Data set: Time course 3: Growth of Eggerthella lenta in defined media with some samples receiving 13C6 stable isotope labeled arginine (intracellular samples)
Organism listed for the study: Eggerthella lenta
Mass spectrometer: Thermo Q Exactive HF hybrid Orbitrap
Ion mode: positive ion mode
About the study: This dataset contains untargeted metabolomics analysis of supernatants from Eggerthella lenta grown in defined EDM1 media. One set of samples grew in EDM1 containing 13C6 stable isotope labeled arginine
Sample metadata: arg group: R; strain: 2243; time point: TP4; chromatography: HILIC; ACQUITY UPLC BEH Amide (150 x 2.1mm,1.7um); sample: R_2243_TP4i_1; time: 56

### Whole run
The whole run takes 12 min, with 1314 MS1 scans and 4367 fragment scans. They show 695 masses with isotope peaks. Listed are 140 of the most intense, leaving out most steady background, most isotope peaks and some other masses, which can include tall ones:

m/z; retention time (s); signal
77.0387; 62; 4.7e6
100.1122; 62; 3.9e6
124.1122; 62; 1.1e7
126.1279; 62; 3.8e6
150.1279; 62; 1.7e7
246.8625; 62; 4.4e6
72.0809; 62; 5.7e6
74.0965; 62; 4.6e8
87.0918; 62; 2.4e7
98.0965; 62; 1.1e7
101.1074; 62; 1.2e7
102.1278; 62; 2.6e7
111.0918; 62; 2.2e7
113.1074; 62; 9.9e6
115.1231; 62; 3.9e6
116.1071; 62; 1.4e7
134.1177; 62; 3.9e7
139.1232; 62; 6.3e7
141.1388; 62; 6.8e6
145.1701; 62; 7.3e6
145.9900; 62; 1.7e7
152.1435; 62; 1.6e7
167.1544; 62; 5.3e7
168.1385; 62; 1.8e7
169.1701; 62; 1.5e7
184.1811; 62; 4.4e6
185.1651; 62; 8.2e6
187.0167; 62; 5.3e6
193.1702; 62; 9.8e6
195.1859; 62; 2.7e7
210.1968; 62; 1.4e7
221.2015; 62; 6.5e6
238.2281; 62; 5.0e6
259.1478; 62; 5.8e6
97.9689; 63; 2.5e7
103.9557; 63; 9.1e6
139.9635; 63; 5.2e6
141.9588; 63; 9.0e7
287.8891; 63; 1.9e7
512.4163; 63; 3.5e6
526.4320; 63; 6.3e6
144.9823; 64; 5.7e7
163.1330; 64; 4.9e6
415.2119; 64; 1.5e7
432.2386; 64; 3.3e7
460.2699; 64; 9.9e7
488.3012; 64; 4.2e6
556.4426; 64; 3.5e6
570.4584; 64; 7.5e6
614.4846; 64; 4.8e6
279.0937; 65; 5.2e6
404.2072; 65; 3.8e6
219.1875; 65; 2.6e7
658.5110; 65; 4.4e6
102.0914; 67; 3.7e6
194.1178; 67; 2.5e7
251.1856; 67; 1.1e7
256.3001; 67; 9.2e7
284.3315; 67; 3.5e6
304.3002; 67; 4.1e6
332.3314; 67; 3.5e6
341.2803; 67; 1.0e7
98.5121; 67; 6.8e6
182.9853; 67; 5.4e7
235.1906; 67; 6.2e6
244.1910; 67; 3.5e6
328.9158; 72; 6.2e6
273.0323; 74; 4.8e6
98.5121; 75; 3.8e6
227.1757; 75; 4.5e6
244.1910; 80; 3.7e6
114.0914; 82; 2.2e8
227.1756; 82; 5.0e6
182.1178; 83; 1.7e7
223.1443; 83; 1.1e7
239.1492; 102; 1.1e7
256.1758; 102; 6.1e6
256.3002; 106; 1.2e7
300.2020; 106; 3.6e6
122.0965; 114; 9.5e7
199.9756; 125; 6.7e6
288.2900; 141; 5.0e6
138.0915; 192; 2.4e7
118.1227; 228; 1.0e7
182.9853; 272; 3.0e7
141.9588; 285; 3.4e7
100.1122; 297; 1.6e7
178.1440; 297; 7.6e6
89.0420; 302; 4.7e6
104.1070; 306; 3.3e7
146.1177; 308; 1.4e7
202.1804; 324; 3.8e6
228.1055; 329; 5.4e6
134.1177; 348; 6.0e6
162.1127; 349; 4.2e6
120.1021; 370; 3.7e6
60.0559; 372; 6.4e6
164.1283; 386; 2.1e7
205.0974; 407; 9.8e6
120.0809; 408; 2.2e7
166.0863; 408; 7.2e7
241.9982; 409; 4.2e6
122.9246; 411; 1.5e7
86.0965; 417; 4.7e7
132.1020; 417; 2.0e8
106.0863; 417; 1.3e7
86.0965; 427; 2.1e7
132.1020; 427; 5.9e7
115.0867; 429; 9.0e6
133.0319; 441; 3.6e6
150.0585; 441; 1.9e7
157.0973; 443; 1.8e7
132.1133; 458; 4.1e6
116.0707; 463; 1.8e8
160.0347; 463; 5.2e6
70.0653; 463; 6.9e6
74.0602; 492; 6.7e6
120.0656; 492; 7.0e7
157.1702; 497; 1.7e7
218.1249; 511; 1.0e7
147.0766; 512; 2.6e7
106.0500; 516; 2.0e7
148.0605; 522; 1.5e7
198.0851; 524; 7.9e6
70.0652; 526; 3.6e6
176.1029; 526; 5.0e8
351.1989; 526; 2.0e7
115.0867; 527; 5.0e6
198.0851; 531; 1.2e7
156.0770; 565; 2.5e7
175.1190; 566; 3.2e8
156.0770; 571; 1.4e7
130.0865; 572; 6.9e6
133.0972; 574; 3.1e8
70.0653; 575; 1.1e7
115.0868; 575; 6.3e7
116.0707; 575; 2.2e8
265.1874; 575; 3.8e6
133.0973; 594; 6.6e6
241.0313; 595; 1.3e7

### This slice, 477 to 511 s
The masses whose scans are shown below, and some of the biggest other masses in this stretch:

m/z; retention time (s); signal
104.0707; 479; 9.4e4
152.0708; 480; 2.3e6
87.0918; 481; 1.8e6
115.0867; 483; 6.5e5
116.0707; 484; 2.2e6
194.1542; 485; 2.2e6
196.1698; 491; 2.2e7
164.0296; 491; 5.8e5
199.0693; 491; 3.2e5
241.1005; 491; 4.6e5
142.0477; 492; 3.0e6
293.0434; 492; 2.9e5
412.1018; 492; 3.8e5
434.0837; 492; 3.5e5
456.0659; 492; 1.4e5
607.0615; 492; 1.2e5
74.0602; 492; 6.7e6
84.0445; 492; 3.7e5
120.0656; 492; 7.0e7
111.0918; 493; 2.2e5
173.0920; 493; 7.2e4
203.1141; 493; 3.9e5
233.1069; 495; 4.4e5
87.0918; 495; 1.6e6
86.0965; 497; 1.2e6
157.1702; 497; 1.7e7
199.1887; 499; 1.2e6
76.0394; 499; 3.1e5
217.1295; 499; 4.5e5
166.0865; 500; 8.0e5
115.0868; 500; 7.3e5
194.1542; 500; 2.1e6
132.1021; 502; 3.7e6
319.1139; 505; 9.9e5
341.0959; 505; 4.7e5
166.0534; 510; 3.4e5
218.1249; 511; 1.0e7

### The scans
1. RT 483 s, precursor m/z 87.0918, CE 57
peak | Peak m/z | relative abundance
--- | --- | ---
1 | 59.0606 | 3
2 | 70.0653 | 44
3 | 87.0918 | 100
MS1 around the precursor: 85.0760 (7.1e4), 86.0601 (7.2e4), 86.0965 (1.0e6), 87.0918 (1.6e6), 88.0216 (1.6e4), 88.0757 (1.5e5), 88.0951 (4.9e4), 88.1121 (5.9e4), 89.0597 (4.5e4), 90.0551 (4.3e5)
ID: Ion C4H11N2+, likely [M+H]+ of C4H10N2; structure open. Estimated probability 0.95.
Possible structures for C4H10N2 [M+H]+ (probability):
Piperazine, C1CNCCN1: 0.35
pyrrolidin-3-amine, NC1CCNC1: 0.20
something else: 0.45
Peak formulas, by exact mass:
87.0918 precursor
70.0653 C4H8N+ (loss of NH3)
59.0606 C2H7N2+ (loss of C2H4)

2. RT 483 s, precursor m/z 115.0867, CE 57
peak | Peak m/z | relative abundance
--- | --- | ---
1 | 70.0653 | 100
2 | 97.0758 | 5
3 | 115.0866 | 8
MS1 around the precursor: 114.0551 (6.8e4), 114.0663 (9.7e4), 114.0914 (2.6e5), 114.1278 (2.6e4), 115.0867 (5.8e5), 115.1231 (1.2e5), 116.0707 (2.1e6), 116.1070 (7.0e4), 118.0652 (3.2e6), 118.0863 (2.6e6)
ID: The ion is C5H11N2O+. Estimated probability 1.00.
Possible structures (probability):
3-aminopiperidin-2-one, NC1CCCNC1=O as [M+H]+: 0.34
Ornithine, NCCCC(N)C(=O)O as [M+H-H2O]+: 0.28
prolinamide, NC(=O)C1CCCN1 as [M+H]+: 0.07
something else: 0.31
Peak formulas, by exact mass:
115.0866 precursor
97.0758 C5H9N2+ (loss of H2O)
70.0653 C4H8N+ (loss of CH3NO)

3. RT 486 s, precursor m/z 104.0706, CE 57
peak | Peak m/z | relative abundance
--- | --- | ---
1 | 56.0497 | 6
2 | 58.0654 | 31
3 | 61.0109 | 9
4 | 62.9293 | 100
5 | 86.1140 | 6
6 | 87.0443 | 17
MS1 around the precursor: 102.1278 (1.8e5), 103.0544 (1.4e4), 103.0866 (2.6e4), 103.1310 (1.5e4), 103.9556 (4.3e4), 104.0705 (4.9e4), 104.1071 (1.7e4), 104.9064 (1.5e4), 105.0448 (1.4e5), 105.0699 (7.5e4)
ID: The ion is C4H10NO2+. This scan alone may not settle the call. Much of the strong signal is not assigned to this ion. The spectrum may be mixed.

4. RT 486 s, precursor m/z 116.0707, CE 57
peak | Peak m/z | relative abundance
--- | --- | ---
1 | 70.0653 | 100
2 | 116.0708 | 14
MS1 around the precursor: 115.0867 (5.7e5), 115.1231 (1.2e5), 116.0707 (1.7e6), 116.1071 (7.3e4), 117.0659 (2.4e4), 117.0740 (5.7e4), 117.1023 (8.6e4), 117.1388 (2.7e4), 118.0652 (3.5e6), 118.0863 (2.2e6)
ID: Proline, O=C(O)C1CCCN1; C5H9NO2, [M+H]+. No standard was run. Estimated probability 0.96.
Possible structures for C5H9NO2 [M+H]+ (probability):
Proline, O=C(O)C1CCCN1: 0.96
something else: 0.04
Peak formulas, by exact mass:
116.0708 precursor
70.0653 C4H8N+ pyrrolinium (proline/pyrrolidine immonium)

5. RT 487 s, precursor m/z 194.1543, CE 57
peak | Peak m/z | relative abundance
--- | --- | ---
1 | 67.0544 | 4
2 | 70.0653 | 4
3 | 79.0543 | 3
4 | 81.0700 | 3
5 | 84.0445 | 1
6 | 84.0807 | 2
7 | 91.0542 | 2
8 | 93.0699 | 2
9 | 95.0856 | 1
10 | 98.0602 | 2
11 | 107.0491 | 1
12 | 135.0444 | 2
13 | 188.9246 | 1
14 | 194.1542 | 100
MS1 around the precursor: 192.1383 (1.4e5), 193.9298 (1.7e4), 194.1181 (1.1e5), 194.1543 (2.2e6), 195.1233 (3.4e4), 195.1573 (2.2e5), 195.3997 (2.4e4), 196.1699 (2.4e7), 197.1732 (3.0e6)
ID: Ion C12H20NO+, likely [M+H]+ of C12H19NO; structure open. Estimated probability 0.86.
Possible structures for C12H19NO [M+H]+ (probability):
1-azatricyclo[7.3.1.05,13]tridecan-2-one, O=C1CCC2CCCC3CCCN1C32: 0.15
4-methyl-9-azatricyclo[7.3.0.03,5]dodecan-8-one, CC1C2CCC(=O)N3CCCC3CC12: 0.06
C=CCC1CCCC(=O)N2CCCC12: 0.05
something else: 0.74
Peak formulas, by exact mass:
194.1542 precursor
107.0491 C7H7O+ (loss of C5H13N)
98.0602 C5H8NO+ (loss of C7H12)
95.0856 C7H11+ (loss of C5H9NO)
93.0699 C7H9+
91.0542 C7H7+
84.0807 C5H10N+
84.0445 C4H6NO+
81.0700 C6H9+
79.0543 C6H7+
70.0653 C4H8N+
67.0544 C5H7+

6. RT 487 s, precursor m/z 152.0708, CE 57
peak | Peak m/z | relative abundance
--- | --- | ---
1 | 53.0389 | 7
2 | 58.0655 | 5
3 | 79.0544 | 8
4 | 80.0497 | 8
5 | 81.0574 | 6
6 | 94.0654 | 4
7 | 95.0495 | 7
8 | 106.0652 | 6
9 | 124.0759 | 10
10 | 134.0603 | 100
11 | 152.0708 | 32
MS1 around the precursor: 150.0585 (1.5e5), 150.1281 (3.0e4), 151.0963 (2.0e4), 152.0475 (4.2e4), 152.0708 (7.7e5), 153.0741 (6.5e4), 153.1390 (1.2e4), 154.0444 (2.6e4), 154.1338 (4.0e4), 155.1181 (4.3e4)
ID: The ion is C8H10NO2+. Estimated probability 1.00.
Peak formulas, by exact mass:
152.0708 precursor
134.0603 C8H8NO+ (loss of H2O)
124.0759 C7H10NO+ (loss of CO)
106.0652 C7H8N+ (loss of CH2O2)
95.0495 C6H7O+ (loss of C2H3NO)
94.0654 C6H8N+ (loss of C2H2O2)
80.0497 C5H6N+ (loss of C3H4O2)
79.0544 C6H7+ (loss of C2H3NO2)
53.0389 C4H5+ (loss of C4H5NO2)

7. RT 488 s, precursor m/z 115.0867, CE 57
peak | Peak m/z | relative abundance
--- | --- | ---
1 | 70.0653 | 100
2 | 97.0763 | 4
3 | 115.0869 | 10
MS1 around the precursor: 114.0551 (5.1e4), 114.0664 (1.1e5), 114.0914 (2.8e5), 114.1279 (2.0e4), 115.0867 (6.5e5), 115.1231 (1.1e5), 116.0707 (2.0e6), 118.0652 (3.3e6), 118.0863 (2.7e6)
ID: The ion is C5H11N2O+. Estimated probability 1.00. Likely class: Carboxylic acids and derivatives.
Possible structures (probability):
3-aminopiperidin-2-one, NC1CCCNC1=O as [M+H]+: 0.34
Ornithine, NCCCC(N)C(=O)O as [M+H-H2O]+: 0.28
prolinamide, NC(=O)C1CCCN1 as [M+H]+: 0.07
something else: 0.31
Peak formulas, by exact mass:
115.0869 precursor
97.0763 C5H9N2+ (loss of H2O)
70.0653 C4H8N+ (loss of CH3NO)

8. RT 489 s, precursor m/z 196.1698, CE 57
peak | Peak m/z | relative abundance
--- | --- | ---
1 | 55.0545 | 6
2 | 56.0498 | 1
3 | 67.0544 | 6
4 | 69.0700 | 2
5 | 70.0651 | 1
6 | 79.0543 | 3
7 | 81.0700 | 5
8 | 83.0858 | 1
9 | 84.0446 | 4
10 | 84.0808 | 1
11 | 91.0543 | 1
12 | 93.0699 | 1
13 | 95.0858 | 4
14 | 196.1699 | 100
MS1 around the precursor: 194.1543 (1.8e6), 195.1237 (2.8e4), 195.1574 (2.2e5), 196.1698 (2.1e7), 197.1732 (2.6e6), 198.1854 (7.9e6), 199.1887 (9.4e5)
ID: Ion C12H22NO+, likely [M+H]+ of C12H21NO; structure open. Estimated probability 0.75.
Possible structures for C12H21NO [M+H]+ (probability):
5-[(E)-oct-1-enyl]pyrrolidin-2-one, CCCCCCC=CC1CCC(=O)N1: 0.17
something else: 0.83
Peak formulas, by exact mass:
196.1699 precursor
95.0858 C7H11+
93.0699 C7H9+
91.0543 C7H7+
84.0808 C5H10N+
84.0446 C4H6NO+
83.0858 C6H11+
81.0700 C6H9+
79.0543 C6H7+
70.0651 C4H8N+
69.0700 C5H9+
67.0544 C5H7+
56.0498 C3H6N+
55.0545 C4H7+

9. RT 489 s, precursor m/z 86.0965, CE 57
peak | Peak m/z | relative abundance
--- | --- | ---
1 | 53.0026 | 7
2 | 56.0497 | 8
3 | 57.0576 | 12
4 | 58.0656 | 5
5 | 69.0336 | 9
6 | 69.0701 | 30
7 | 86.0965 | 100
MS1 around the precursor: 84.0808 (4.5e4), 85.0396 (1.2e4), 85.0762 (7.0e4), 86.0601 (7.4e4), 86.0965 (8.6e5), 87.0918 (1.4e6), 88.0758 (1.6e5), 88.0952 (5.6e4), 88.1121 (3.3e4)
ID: The ion is C5H12N+. May be an in-source fragment. Estimated probability 1.00.
Peak formulas, by exact mass:
86.0965 precursor
69.0701 C5H9+ (loss of NH3)
58.0656 C3H8N+ (loss of C2H4)
56.0497 C3H6N+ (loss of C2H6)

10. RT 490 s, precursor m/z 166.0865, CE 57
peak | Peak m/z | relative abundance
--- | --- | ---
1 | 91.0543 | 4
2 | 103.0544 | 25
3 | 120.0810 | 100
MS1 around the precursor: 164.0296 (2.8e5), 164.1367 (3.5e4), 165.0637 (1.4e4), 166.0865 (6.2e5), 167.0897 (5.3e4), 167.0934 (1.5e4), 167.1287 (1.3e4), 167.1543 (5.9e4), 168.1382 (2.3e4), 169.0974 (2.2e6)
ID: [M+H]+, C9H11NO2, NC(Cc1ccccc1)C(=O)O, Phenylalanine [level 2].
Peak formulas, by exact mass:
120.0810 C8H10N+ (loss of CH2O2)
103.0544 C8H7+ (loss of CH5NO2)
91.0543 C7H7+ (loss of C2H5NO2)

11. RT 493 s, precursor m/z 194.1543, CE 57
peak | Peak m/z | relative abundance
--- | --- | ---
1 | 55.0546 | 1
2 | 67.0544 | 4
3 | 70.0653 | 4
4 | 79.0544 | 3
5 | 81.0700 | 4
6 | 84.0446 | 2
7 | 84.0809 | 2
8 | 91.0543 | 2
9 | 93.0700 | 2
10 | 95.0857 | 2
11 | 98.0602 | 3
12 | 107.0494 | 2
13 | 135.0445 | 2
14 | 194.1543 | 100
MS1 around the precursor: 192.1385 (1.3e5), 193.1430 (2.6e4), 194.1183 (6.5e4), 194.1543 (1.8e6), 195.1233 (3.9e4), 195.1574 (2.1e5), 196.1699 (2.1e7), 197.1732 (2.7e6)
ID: Ion C12H20NO+, likely [M+H]+ of C12H19NO; structure open. Estimated probability 0.86.
Possible structures for C12H19NO [M+H]+ (probability):
1-azatricyclo[7.3.1.05,13]tridecan-2-one, O=C1CCC2CCCC3CCCN1C32: 0.15
4-methyl-9-azatricyclo[7.3.0.03,5]dodecan-8-one, CC1C2CCC(=O)N3CCCC3CC12: 0.06
C=CCC1CCCC(=O)N2CCCC12: 0.05
something else: 0.74
Peak formulas, by exact mass:
194.1543 precursor
107.0494 C7H7O+ (loss of C5H13N)
98.0602 C5H8NO+ (loss of C7H12)
95.0857 C7H11+ (loss of C5H9NO)
93.0700 C7H9+
91.0543 C7H7+
84.0809 C5H10N+
84.0446 C4H6NO+
81.0700 C6H9+
79.0544 C6H7+
70.0653 C4H8N+
67.0544 C5H7+
55.0546 C4H7+

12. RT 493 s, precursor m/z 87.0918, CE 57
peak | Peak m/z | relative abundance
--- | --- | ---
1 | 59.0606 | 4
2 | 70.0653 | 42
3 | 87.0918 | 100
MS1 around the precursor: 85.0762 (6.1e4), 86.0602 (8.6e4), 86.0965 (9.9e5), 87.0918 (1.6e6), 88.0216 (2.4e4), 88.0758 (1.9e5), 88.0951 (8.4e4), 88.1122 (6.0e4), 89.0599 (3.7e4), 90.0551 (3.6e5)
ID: Ion C4H11N2+, likely [M+H]+ of C4H10N2; structure open. Estimated probability 0.95.
Possible structures for C4H10N2 [M+H]+ (probability):
Piperazine, C1CNCCN1: 0.35
pyrrolidin-3-amine, NC1CCNC1: 0.20
something else: 0.45
Peak formulas, by exact mass:
87.0918 precursor
70.0653 C4H8N+ (loss of NH3)
59.0606 C2H7N2+ (loss of C2H4)

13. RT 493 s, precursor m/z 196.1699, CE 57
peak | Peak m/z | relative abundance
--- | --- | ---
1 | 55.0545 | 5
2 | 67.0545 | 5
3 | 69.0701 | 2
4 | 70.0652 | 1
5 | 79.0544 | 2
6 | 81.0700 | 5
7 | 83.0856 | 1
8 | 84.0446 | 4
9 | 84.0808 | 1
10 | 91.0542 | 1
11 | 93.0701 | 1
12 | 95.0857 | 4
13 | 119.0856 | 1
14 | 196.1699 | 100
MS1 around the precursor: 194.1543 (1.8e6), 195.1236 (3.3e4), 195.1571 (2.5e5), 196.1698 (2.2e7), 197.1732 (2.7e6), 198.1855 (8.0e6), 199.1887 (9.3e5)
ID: Ion C12H22NO+, likely [M+H]+ of C12H21NO; structure open. Estimated probability 0.75.
Possible structures for C12H21NO [M+H]+ (probability):
5-[(E)-oct-1-enyl]pyrrolidin-2-one, CCCCCCC=CC1CCC(=O)N1: 0.16
something else: 0.84
Peak formulas, by exact mass:
196.1699 precursor
119.0856 C9H11+
95.0857 C7H11+
93.0701 C7H9+
91.0542 C7H7+
84.0808 C5H10N+
84.0446 C4H6NO+
83.0856 C6H11+
81.0700 C6H9+
79.0544 C6H7+
70.0652 C4H8N+
69.0701 C5H9+
67.0545 C5H7+
55.0545 C4H7+

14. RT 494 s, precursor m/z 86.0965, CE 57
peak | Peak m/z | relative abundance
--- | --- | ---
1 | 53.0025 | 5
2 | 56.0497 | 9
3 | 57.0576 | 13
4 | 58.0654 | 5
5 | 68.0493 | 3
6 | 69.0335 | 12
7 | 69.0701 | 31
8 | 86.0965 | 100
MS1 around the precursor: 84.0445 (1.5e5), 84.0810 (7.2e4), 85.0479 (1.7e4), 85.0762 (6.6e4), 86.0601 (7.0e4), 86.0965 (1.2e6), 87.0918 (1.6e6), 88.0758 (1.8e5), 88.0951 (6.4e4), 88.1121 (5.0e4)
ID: The ion is C5H12N+. May be an in-source fragment. Estimated probability 1.00.
Peak formulas, by exact mass:
86.0965 precursor
69.0701 C5H9+ (loss of NH3)
58.0654 C3H8N+ (loss of C2H4)
56.0497 C3H6N+ (loss of C2H6)

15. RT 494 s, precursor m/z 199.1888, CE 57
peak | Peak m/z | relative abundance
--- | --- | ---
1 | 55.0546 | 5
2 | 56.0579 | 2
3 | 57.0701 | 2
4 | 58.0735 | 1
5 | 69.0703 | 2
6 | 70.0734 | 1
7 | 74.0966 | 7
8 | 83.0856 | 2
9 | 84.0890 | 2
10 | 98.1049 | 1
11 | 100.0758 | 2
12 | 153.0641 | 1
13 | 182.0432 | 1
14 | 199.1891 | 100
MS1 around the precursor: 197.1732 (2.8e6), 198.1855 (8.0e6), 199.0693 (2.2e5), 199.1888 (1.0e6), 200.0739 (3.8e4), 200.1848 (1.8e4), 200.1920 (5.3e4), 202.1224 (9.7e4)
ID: By mass alone: 74.0966 C4H12N+.

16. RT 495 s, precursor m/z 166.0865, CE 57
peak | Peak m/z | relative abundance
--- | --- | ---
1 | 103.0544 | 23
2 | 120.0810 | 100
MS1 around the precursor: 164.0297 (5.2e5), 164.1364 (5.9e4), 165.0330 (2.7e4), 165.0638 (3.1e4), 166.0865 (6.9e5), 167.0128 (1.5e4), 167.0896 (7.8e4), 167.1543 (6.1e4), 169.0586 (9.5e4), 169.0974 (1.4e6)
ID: Level 2: Phenylalanine | C9H11NO2 | [M+H]+ | C(c1ccccc1)C(N)C(=O)O.
Peak formulas, by exact mass:
120.0810 C8H10N+ (loss of CH2O2)
103.0544 C8H7+ (loss of CH5NO2)

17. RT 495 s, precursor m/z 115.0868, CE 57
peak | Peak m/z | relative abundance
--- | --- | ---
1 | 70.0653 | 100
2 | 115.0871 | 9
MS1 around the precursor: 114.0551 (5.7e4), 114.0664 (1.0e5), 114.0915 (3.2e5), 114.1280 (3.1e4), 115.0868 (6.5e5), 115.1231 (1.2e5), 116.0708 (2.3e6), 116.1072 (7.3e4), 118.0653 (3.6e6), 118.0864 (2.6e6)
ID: The ion is C5H11N2O+. Estimated probability 1.00.
Possible structures (probability):
3-aminopiperidin-2-one, NC1CCCNC1=O as [M+H]+: 0.34
Ornithine, NCCCC(N)C(=O)O as [M+H-H2O]+: 0.28
prolinamide, NC(=O)C1CCCN1 as [M+H]+: 0.07
something else: 0.31
Peak formulas, by exact mass:
115.0871 precursor
70.0653 C4H8N+ (loss of CH3NO)

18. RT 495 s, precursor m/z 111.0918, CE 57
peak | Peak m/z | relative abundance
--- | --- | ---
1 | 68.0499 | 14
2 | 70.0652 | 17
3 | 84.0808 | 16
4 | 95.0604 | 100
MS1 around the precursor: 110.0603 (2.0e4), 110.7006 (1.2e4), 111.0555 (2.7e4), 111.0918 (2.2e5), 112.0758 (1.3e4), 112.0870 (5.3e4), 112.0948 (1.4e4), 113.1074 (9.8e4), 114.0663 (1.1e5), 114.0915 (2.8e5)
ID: The ion is C6H11N2+. Estimated probability 1.00.
Peak formulas, by exact mass:
95.0604 C5H7N2+ (loss of CH4)
84.0808 C5H10N+ (loss of HCN)
70.0652 C4H8N+ (loss of C2H3N)
68.0499 C4H6N+ (loss of C2H5N)

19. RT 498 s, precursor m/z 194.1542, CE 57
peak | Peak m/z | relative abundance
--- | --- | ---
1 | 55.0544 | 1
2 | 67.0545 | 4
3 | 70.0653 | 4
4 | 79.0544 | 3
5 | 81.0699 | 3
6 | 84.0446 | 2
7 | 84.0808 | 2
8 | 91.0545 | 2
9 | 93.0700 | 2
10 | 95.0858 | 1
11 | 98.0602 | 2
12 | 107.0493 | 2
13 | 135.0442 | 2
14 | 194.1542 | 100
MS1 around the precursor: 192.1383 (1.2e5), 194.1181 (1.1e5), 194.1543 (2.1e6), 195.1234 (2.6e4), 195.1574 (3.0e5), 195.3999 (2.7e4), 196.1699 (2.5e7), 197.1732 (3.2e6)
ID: Ion C12H20NO+, likely [M+H]+ of C12H19NO; structure open. Estimated probability 0.85.
Possible structures for C12H19NO [M+H]+ (probability):
1-azatricyclo[7.3.1.05,13]tridecan-2-one, O=C1CCC2CCCC3CCCN1C32: 0.15
4-methyl-9-azatricyclo[7.3.0.03,5]dodecan-8-one, CC1C2CCC(=O)N3CCCC3CC12: 0.06
C=CCC1CCCC(=O)N2CCCC12: 0.05
something else: 0.74
Peak formulas, by exact mass:
194.1542 precursor
107.0493 C7H7O+ (loss of C5H13N)
98.0602 C5H8NO+ (loss of C7H12)
95.0858 C7H11+ (loss of C5H9NO)
93.0700 C7H9+
91.0545 C7H7+
84.0808 C5H10N+
84.0446 C4H6NO+
81.0699 C6H9+
79.0544 C6H7+
70.0653 C4H8N+
67.0545 C5H7+
55.0544 C4H7+

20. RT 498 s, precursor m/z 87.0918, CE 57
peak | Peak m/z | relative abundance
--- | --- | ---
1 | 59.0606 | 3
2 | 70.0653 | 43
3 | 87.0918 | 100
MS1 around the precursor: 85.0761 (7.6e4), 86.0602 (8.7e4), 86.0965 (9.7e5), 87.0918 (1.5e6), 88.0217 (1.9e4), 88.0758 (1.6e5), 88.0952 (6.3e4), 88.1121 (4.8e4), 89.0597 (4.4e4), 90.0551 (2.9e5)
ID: The ion is C4H11N2+. Estimated probability 0.97.
Peak formulas, by exact mass:
87.0918 precursor
70.0653 C4H8N+ (loss of NH3)
59.0606 C2H7N2+ (loss of C2H4)

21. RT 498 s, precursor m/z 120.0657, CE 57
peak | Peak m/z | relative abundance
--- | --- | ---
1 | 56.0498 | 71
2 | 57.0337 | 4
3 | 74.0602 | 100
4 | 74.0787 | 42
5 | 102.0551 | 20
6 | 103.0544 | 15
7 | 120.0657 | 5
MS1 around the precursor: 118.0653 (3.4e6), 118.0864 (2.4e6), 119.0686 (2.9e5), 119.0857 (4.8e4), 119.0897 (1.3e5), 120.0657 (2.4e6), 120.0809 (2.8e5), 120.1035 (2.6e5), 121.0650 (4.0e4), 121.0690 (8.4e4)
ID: C4H9NO3, seen as [M+H]+. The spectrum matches threonine, CC(O)C(N)C(=O)O (MSI level 2). The spectrum does not separate it from Homoserine (NC(CCO)C(=O)O).
Peak formulas, by exact mass:
120.0657 precursor
102.0551 C4H8NO2+ (loss of H2O)
74.0602 C3H8NO+ (loss of CH2O2)
57.0337 C3H5O+ (loss of CH5NO2)
56.0498 C3H6N+ (loss of CH2O2 + H2O)

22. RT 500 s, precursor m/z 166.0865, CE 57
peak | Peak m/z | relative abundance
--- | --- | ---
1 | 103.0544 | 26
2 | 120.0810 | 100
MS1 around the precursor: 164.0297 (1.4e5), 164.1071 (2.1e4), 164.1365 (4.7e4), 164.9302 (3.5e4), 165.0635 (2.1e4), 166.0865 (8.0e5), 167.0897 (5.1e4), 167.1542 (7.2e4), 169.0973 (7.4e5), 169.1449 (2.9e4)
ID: [M+H]+ of Phenylalanine (C9H11NO2); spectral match. NC(Cc1ccccc1)C(=O)O.
Peak formulas, by exact mass:
120.0810 C8H10N+ (loss of CH2O2)
103.0544 C8H7+ (loss of CH5NO2)

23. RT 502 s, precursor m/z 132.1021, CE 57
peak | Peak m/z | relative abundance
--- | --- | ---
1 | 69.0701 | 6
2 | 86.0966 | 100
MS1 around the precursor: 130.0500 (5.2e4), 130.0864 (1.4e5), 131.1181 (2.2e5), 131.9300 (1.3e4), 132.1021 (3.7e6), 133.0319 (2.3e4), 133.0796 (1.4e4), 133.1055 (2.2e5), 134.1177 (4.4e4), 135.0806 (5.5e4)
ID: The ion is C6H14NO2+. May be an in-source fragment. Estimated probability 1.00.
Peak formulas, by exact mass:
86.0966 C5H12N+ (loss of CH2O2)
69.0701 C5H9+ (loss of CH5NO2)

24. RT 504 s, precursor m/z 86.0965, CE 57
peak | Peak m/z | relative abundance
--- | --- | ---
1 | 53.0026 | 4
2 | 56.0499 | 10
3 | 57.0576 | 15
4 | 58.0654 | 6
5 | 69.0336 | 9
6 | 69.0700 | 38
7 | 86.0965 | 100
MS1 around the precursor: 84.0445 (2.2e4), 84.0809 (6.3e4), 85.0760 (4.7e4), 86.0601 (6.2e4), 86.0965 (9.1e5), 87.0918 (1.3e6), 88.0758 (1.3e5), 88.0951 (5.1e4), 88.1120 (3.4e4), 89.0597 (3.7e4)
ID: The ion is C5H12N+. Estimated probability 1.00.
Peak formulas, by exact mass:
86.0965 precursor
69.0700 C5H9+ (loss of NH3)
58.0654 C3H8N+ (loss of C2H4)
56.0499 C3H6N+ (loss of C2H6)

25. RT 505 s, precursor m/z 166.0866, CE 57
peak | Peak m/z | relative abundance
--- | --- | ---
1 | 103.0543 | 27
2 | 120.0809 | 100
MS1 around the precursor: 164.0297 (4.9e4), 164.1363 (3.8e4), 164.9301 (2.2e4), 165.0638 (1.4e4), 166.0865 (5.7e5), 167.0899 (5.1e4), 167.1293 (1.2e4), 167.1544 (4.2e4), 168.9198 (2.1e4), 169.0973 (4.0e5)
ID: C9H11NO2, seen as [M+H]+. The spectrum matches Phenylalanine, NC(Cc1ccccc1)C(=O)O (MSI level 2).
Peak formulas, by exact mass:
120.0809 C8H10N+ (loss of CH2O2)
103.0543 C8H7+ (loss of CH5NO2)

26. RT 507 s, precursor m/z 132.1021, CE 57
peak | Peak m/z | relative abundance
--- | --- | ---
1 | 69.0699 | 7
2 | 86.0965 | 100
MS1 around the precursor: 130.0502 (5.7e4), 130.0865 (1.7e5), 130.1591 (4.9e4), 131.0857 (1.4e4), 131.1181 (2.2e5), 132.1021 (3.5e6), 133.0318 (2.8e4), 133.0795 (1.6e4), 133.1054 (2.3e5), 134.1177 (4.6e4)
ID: The ion is C6H14NO2+. May be an in-source fragment. Estimated probability 1.00.
Peak formulas, by exact mass:
86.0965 C5H12N+ (loss of CH2O2)
69.0699 C5H9+ (loss of CH5NO2)

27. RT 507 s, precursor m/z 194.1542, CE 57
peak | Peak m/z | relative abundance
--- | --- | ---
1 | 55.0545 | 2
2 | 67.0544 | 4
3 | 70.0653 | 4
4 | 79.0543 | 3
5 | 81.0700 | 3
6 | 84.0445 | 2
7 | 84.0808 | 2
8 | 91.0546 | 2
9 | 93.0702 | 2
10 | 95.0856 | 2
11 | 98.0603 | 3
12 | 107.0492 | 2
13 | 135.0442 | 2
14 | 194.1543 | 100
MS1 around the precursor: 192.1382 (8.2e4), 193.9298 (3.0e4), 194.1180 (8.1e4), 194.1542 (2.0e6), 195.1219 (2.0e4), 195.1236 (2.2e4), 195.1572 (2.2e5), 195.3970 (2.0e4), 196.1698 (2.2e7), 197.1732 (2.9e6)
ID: Ion C12H20NO+, likely [M+H]+ of C12H19NO; structure open. Estimated probability 0.86.
Possible structures for C12H19NO [M+H]+ (probability):
1-azatricyclo[7.3.1.05,13]tridecan-2-one, O=C1CCC2CCCC3CCCN1C32: 0.15
4-methyl-9-azatricyclo[7.3.0.03,5]dodecan-8-one, CC1C2CCC(=O)N3CCCC3CC12: 0.06
C=CCC1CCCC(=O)N2CCCC12: 0.05
something else: 0.74
Peak formulas, by exact mass:
194.1543 precursor
107.0492 C7H7O+ (loss of C5H13N)
98.0603 C5H8NO+ (loss of C7H12)
95.0856 C7H11+ (loss of C5H9NO)
93.0702 C7H9+
91.0546 C7H7+
84.0808 C5H10N+
84.0445 C4H6NO+
81.0700 C6H9+
79.0543 C6H7+
70.0653 C4H8N+
67.0544 C5H7+
55.0545 C4H7+

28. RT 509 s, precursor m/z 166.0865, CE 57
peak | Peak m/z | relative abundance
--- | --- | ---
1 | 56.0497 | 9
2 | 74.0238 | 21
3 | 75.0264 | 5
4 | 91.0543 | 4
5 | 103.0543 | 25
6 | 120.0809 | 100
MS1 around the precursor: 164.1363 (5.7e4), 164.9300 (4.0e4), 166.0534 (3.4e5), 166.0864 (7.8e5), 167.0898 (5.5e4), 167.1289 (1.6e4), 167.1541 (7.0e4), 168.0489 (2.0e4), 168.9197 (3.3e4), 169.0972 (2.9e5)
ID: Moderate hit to Phenylalanine, NC(Cc1ccccc1)C(=O)O; C9H11NO2 as [M+H]+. The formula is firmer than the structure.
Peak formulas, by exact mass:
120.0809 C8H10N+ (loss of CH2O2)
103.0543 C8H7+ (loss of CH5NO2)
91.0543 C7H7+ (loss of C2H5NO2)

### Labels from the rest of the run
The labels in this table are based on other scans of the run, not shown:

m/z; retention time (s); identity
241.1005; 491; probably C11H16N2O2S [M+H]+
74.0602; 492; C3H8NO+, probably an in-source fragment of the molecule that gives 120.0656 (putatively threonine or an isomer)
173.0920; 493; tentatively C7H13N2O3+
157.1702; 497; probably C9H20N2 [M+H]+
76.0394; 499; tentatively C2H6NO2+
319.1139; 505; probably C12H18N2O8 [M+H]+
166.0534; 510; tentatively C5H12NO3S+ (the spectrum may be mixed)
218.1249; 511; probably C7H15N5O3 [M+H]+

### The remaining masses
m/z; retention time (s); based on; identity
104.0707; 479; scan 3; probably C4H10NO2+ (the spectrum may be mixed)
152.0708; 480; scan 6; C8H10NO2+
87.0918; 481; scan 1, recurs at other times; probably C4H10N2 [M+H]+ (perhaps background, or a peak's tail)
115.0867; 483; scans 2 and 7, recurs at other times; C5H11N2O+ (perhaps background, or a peak's tail)
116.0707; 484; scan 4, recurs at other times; Proline, C5H9NO2 [M+H]+ (perhaps background, or a peak's tail)
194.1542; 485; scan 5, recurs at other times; probably C12H19NO [M+H]+ (perhaps background, or a peak's tail)
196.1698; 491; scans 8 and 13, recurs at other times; probably C12H21NO [M+H]+ (perhaps background, or a peak's tail)
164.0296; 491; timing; probably [M+2Na-H]+ of the molecule that gives 120.0656 (putatively threonine or an isomer)
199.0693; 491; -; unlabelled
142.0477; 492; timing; probably [M+Na]+ of the molecule that gives 120.0656 (putatively threonine or an isomer)
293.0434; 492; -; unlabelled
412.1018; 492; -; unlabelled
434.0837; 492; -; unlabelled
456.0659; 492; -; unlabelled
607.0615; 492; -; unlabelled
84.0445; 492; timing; probably [M+H-2H2O]+ of the molecule that gives 120.0656 (putatively threonine or an isomer)
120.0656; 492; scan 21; putatively threonine or an isomer, C4H9NO3 [M+H]+
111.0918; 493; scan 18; C6H11N2+
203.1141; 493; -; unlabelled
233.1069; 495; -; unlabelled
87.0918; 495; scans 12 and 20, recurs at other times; probably C4H10N2 [M+H]+ (perhaps background, or a peak's tail)
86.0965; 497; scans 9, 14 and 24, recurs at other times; C5H12N+ (perhaps background, or a peak's tail)
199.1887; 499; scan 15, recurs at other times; unlabelled (perhaps background, or a peak's tail)
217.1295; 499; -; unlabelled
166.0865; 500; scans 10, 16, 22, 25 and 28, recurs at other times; putatively Phenylalanine, C9H11NO2 [M+H]+ (perhaps background, or a peak's tail)
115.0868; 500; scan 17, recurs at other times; C5H11N2O+ (perhaps background, or a peak's tail)
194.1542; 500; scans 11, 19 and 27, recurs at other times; probably C12H19NO [M+H]+ (perhaps background, or a peak's tail)
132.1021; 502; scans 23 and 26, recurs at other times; C6H14NO2+ (perhaps background, or a peak's tail)
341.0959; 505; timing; probably [M+Na]+ of the molecule that gives 319.1139 (C12H18N2O8)

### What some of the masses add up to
- At 492 s, 5 masses probably come from one molecule, putatively threonine or an isomer (C4H9NO3): 120.0656 [M+H]+, 142.0477 [M+Na]+, 84.0445 [M+H-2H2O]+, 164.0296 [M+2Na-H]+ and 74.0602 fragment.
- At 505 s, 2 masses probably come from one molecule, C12H18N2O8: 319.1139 [M+H]+ and 341.0959 [M+Na]+.